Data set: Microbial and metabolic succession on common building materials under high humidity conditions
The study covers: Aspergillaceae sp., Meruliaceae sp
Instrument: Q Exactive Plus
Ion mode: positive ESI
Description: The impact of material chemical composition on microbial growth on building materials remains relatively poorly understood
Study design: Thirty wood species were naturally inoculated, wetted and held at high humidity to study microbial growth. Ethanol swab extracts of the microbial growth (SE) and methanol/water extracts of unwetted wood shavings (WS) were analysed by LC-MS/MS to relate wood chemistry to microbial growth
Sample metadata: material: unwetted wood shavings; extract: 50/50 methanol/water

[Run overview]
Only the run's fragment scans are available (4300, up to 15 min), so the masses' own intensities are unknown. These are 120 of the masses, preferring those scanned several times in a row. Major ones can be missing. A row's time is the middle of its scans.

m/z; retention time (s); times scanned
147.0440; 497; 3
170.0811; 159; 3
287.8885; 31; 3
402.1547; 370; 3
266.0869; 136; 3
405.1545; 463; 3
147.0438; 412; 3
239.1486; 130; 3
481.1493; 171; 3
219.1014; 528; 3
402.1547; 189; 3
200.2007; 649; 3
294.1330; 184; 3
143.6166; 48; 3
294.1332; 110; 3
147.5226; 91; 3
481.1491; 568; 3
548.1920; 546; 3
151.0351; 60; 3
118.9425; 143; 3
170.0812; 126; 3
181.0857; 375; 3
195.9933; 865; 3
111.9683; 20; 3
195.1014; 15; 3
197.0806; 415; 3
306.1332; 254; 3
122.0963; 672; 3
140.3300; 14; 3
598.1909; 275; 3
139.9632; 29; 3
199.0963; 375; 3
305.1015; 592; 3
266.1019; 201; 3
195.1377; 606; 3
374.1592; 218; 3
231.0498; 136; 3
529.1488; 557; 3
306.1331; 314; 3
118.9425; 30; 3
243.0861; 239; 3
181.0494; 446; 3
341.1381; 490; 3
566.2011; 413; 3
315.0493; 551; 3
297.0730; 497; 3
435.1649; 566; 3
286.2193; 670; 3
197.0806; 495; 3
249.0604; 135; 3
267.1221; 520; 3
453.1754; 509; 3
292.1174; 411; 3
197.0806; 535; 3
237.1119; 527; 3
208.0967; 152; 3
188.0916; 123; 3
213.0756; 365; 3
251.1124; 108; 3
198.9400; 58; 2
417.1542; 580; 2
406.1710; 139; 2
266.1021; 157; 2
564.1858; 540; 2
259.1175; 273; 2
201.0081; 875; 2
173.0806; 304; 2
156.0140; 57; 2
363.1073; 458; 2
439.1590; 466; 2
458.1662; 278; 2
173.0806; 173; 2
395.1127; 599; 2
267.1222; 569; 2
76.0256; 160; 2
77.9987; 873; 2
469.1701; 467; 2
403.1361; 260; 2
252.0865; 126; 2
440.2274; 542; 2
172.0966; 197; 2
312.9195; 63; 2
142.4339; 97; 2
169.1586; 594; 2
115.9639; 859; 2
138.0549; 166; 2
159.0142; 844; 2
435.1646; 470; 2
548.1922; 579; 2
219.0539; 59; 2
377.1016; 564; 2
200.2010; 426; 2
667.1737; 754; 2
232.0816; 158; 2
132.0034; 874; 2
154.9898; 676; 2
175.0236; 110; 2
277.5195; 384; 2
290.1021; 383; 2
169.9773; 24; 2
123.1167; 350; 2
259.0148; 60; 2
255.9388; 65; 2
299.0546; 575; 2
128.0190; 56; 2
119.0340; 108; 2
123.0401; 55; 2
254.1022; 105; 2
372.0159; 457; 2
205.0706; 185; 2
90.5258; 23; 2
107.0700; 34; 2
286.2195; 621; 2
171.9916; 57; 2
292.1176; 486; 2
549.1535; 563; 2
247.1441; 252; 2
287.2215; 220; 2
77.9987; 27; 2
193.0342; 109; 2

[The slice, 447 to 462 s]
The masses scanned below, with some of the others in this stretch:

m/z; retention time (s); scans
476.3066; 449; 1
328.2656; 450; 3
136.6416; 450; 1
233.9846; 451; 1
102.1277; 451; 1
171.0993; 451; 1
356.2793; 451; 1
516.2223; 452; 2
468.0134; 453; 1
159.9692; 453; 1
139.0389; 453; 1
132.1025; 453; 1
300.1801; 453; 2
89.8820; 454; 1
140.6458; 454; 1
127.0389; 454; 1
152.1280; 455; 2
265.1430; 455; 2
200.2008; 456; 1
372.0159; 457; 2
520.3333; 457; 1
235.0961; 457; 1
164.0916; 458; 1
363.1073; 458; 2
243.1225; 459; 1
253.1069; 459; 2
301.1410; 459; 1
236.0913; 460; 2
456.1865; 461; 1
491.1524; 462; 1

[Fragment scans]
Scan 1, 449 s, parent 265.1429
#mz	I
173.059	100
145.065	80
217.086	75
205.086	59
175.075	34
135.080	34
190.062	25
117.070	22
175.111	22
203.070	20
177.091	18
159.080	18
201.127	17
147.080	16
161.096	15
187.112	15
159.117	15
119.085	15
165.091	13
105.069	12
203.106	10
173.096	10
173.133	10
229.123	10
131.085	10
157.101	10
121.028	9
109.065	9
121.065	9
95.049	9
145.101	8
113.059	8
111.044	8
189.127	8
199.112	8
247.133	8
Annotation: C15H21O4+; most likely C15H20O4 as [M+H]+. No structure assigned. (p = 0.95).
Fragment ions:
95.049 C6H7O+
105.069 C8H9+
109.065 C7H9O+
111.044 C6H7O2+
113.059 C6H9O2+
117.070 C9H9+
119.085 C9H11+
121.028 C7H5O2+
121.065 C8H9O+
131.085 C10H11+
135.080 C9H11O+
145.065 C10H9O+
145.101 C11H13+
147.080 C10H11O+
157.101 C12H13+
159.080 C11H11O+
159.117 C12H15+
161.096 C11H13O+
165.091 C10H13O2+
173.096 C12H13O+ (C3H8O3 lost)
173.133 C13H17+ (C2H4O4 lost)
175.075 C11H11O2+ (C4H10O2 lost)
175.111 C12H15O+ (C3H6O3 lost)
177.091 C11H13O2+ (C4H8O2 lost)
187.112 C13H15O+ (C2H6O3 lost)
189.127 C13H17O+ (C2H4O3 lost)
190.062 C11H10O3+•
199.112 C14H15O+
201.127 C14H17O+ (CH2O2 + H2O lost)
203.070 C12H11O3+
203.106 C13H15O2+ (C2H6O2 lost)
205.086 C12H13O3+ (C3H8O lost)
217.086 C13H13O3+
229.123 C15H17O2+ (2 H2O lost)
247.133 C15H19O3+ (H2O lost)

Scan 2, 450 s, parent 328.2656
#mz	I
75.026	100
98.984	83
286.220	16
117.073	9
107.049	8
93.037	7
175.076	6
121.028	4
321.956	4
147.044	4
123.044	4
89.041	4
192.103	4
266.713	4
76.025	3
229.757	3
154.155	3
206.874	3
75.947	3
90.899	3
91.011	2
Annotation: Neutral losses: C3H6 to 286.220. Low-mass fragments fit 107.049 C7H7O+. No confident formula. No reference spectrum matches.

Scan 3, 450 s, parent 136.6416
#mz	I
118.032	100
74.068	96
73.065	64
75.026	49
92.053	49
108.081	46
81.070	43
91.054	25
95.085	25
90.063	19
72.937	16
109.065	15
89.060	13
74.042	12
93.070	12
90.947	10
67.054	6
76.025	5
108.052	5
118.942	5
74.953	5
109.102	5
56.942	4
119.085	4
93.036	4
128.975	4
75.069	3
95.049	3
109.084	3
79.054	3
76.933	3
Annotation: No confident formula. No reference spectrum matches.

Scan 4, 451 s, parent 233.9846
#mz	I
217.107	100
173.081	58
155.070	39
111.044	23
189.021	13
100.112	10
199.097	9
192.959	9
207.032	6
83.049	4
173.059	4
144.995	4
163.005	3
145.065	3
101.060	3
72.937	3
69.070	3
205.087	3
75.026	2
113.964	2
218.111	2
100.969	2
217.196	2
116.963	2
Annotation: No confident formula. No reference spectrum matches.

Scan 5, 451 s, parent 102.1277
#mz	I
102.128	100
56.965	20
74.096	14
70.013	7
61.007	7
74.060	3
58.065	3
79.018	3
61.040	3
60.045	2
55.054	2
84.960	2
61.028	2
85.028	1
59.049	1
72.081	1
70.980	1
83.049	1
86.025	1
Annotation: The ion is C6H16N+.

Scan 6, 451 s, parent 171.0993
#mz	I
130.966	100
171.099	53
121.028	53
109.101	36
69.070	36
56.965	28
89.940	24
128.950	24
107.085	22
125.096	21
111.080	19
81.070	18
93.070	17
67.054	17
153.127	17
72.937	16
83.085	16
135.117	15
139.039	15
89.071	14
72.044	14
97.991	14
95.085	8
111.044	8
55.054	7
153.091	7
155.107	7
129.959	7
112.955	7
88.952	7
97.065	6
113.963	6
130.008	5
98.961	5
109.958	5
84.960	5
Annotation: The ion is C7H16NaO3+. Another ion of the same compound would help confirm this. Some main peaks are unassigned, so the spectrum may be mixed.

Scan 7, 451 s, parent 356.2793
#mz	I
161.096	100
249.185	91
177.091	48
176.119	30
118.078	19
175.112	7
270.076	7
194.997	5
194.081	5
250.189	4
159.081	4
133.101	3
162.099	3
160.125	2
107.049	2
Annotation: Tentatively 1,4-bis(2-tert-butylperoxypropan-2-yl)benzene, CC(C)(C)OOC(C)(C)c1ccc(C(C)(C)OOC(C)(C)C)cc1 (C20H34O4, [M+NH4]+). (p = 0.57).
Fragment ions:
118.078 C9H10+•
161.096 C11H13O+
175.112 C12H15O+
176.119 C12H16O+•
177.091 C11H13O2+
Structure candidates for C20H34O4 [M+NH4]+, most likely first:
1,4-bis(2-tert-butylperoxypropan-2-yl)benzene, CC(C)(C)OOC(C)(C)c1ccc(C(C)(C)OOC(C)(C)C)cc1, p=0.57
other, p=0.43

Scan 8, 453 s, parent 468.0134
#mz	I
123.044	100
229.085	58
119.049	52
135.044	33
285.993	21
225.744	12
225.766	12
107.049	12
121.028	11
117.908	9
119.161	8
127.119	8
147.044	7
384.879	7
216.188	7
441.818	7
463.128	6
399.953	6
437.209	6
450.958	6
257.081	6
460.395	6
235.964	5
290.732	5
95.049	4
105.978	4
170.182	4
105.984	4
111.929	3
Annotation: Low-mass fragments fit 123.044 C7H7O2+, 107.049 C7H7O+. No confident formula. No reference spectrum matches.

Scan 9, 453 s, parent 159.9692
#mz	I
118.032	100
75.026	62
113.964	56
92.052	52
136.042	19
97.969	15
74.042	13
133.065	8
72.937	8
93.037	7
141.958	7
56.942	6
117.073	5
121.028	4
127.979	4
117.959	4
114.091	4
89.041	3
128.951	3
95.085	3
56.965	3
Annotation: Likely inorganic or metal-containing ion. (p = 0.80)

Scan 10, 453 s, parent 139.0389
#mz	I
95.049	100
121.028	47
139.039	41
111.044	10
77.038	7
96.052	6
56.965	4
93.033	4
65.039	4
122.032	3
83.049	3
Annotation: The ion is C7H7O3+. (p = 1.00). Likely class: Benzene and substituted derivatives.
Fragment ions:
77.038 C6H5+ (CH2O3 lost)
95.049 C6H7O+ (CO2 lost)
111.044 C6H7O2+ (CO lost)
121.028 C7H5O2+ (H2O lost)
139.039 C7H7O3+ (precursor)

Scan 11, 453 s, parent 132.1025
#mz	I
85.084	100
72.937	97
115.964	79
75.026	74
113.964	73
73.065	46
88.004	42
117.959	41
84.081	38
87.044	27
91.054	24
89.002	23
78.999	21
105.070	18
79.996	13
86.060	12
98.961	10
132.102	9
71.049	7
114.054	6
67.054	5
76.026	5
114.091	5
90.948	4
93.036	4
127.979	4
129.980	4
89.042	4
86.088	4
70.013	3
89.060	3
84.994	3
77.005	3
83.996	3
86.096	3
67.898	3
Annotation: Neutral losses: C2H7N to 87.044, C2H6O to 86.060. Low-mass fragments fit 87.044 C4H7O2+, 86.060 C4H8NO+, 84.081 C5H10N+, 73.065 C4H9O+, 71.049 C4H7O+. Commonly read as 84.081 (lysine or pipecolate immonium), though other structures fit. No confident formula. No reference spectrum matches.

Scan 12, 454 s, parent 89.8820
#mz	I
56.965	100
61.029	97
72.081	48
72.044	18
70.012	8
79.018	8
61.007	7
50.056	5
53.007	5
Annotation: No confident formula. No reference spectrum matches.

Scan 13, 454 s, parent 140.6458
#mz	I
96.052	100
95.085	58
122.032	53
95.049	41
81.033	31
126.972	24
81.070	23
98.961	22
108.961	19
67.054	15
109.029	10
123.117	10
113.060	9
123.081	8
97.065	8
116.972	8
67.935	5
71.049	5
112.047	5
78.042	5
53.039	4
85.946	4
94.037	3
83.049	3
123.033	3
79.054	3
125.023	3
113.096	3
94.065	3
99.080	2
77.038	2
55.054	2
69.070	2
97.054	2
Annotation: No confident formula. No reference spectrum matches.

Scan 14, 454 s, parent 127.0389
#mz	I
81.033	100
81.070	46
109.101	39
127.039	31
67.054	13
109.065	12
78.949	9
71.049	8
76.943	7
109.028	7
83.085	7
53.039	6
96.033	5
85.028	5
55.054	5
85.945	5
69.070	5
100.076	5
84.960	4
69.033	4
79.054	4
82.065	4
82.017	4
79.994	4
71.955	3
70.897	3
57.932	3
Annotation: The ion is C6H7O3+. (p = 1.00).
Fragment ions:
53.039 C4H5+ (C2H2O3 lost)
55.054 C4H7+ (C2O3 lost)
69.033 C4H5O+ (C2H2O2 lost)
71.049 C4H7O+ (C2O2 lost)
81.033 C5H5O+ (CH2O2 lost)
85.028 C4H5O2+ (C2H2O lost)
109.028 C6H5O2+ (H2O lost)
127.039 C6H7O3+ (precursor)

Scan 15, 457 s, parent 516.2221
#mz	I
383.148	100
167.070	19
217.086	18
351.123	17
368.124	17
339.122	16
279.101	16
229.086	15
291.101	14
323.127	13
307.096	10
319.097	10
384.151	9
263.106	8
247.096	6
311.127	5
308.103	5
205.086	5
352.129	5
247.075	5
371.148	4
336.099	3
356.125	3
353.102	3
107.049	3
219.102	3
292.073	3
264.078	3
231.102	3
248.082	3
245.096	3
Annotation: C27H34NO9+; most likely C27H30O9 as [M+NH4]+. No structure assigned. (p = 0.85).
Fragment ions:
167.070 C9H11O3+
205.086 C12H13O3+
217.086 C13H13O3+
229.086 C14H13O3+
247.075 C17H11O2+
247.096 C14H15O4+
263.106 C18H15O2+
279.101 C18H15O3+
291.101 C19H15O3+
307.096 C19H15O4+
311.127 C19H19O4+
323.127 C20H19O4+
339.122 C20H19O5+
351.123 C21H19O5+
368.124 C21H20O6+•
383.148 C22H23O6+

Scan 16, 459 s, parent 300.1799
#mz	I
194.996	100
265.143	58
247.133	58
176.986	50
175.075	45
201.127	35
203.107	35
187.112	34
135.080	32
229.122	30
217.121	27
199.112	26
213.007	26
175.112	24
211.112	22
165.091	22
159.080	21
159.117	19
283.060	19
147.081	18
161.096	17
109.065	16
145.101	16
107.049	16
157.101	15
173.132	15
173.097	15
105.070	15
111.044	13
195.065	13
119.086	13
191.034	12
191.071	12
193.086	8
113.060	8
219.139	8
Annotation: C15H26NO5+; most likely C15H22O5 as [M+NH4]+. No structure assigned. (p = 0.99).
Fragment ions:
105.070 C8H9+
107.049 C7H7O+
109.065 C7H9O+
111.044 C6H7O2+
113.060 C6H9O2+
119.086 C9H11+
135.080 C9H11O+
145.101 C11H13+
147.081 C10H11O+
157.101 C12H13+
159.080 C11H11O+
159.117 C12H15+
161.096 C11H13O+
165.091 C10H13O2+
173.097 C12H13O+
173.132 C13H17+
175.112 C12H15O+
187.112 C13H15O+
199.112 C14H15O+
201.127 C14H17O+
203.107 C13H15O2+
211.112 C15H15O+
217.121 C14H17O2+
229.122 C15H17O2+
247.133 C15H19O3+ (2 H2O + NH3 lost)
265.143 C15H21O4+ (H2O + NH3 lost)

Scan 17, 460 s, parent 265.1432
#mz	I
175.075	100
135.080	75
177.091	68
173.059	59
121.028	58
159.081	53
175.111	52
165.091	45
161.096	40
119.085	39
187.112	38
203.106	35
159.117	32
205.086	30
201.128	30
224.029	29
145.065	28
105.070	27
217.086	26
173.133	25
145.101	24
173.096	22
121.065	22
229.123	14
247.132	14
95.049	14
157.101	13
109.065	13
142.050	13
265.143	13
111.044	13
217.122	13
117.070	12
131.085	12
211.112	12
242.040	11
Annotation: Comes out with scan 16, and the two masses fit one molecule, C15H22O5, as [M+NH4]+ there and [M+H-H2O]+ here. So this ion is probably C15H21O4+.
Fragment ions:
95.049 C6H7O+
105.070 C8H9+
109.065 C7H9O+
111.044 C6H7O2+
117.070 C9H9+
119.085 C9H11+
121.028 C7H5O2+
121.065 C8H9O+
131.085 C10H11+
135.080 C9H11O+
145.065 C10H9O+
145.101 C11H13+
157.101 C12H13+
159.081 C11H11O+
159.117 C12H15+
161.096 C11H13O+
165.091 C10H13O2+
173.096 C12H13O+ (C3H8O3 lost)
173.133 C13H17+ (C2H4O4 lost)
175.075 C11H11O2+ (C4H10O2 lost)
175.111 C12H15O+ (C3H6O3 lost)
177.091 C11H13O2+ (C4H8O2 lost)
187.112 C13H15O+ (C2H6O3 lost)
201.128 C14H17O+ (CH2O2 + H2O lost)
203.106 C13H15O2+ (C2H6O2 lost)
205.086 C12H13O3+ (C3H8O lost)
211.112 C15H15O+ (3 H2O lost)
217.086 C13H13O3+
217.122 C14H17O2+ (CH4O2 lost)
229.123 C15H17O2+ (2 H2O lost)
247.132 C15H19O3+ (H2O lost)
265.143 C15H21O4+ (precursor)

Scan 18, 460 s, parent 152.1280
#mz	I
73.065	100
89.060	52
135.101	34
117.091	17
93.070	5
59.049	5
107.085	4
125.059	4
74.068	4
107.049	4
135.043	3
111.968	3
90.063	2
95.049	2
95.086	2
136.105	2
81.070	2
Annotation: Tentatively 2-(2-Ethoxyethoxy)ethanol, CCOCCOCCO (C6H14O3, [M+NH4]+). (p = 0.54). Likely class: Organooxygen compounds.
Fragment ions:
59.049 C3H7O+
73.065 C4H9O+
89.060 C4H9O2+
117.091 C6H13O2+ (H2O + NH3 lost)
135.101 C6H15O3+ (NH3 lost)
Structure candidates for C6H14O3 [M+NH4]+, most likely first:
2-(2-Ethoxyethoxy)ethanol, CCOCCOCCO, p=0.54
other, p=0.46

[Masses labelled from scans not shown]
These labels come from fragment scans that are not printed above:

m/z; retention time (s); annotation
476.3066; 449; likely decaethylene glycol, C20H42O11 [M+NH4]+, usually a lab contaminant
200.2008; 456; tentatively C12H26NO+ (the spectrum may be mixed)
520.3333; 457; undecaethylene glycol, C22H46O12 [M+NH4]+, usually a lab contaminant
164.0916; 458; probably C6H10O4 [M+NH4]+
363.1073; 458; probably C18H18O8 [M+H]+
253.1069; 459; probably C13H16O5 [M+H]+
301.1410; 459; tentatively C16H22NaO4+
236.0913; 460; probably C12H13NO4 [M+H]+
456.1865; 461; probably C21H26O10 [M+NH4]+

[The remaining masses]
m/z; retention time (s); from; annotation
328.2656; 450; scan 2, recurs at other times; unknown (perhaps background, or a peak's tail)
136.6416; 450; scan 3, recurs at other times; unknown (perhaps background, or a peak's tail)
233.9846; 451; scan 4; unknown
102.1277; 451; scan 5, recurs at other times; probably C6H16N+ (perhaps background, or a peak's tail)
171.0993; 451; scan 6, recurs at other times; probably C7H16NaO3+ (the spectrum may be mixed) (perhaps background, or a peak's tail)
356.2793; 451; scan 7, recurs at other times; tentatively 1,4-bis(2-tert-butylperoxypropan-2-yl)benzene, C20H34O4 [M+NH4]+, usually a lab contaminant (perhaps background, or a peak's tail)
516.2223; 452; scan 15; probably C27H30O9 [M+NH4]+
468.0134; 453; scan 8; unknown
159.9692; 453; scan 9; probably an inorganic or metal-containing ion
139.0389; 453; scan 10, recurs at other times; C7H7O3+ (perhaps background, or a peak's tail)
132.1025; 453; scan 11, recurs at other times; unknown (perhaps background, or a peak's tail)
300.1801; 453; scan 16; probably C15H22O5 [M+NH4]+
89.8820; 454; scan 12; unknown
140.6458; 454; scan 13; unknown
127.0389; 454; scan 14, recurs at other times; C6H7O3+ (perhaps background, or a peak's tail)
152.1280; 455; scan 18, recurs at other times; tentatively 2-(2-Ethoxyethoxy)ethanol, C6H14O3 [M+NH4]+, usually a lab contaminant (perhaps background, or a peak's tail)
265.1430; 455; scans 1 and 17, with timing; probably [M+H-H2O]+ of the molecule that gives 300.1801 (C15H22O5)
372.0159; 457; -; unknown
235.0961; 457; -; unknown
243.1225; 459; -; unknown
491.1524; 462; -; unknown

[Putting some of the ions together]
- At 453 s, 2 masses probably come from one molecule, C15H22O5: 300.1801 [M+NH4]+ and 265.1430 [M+H-H2O]+.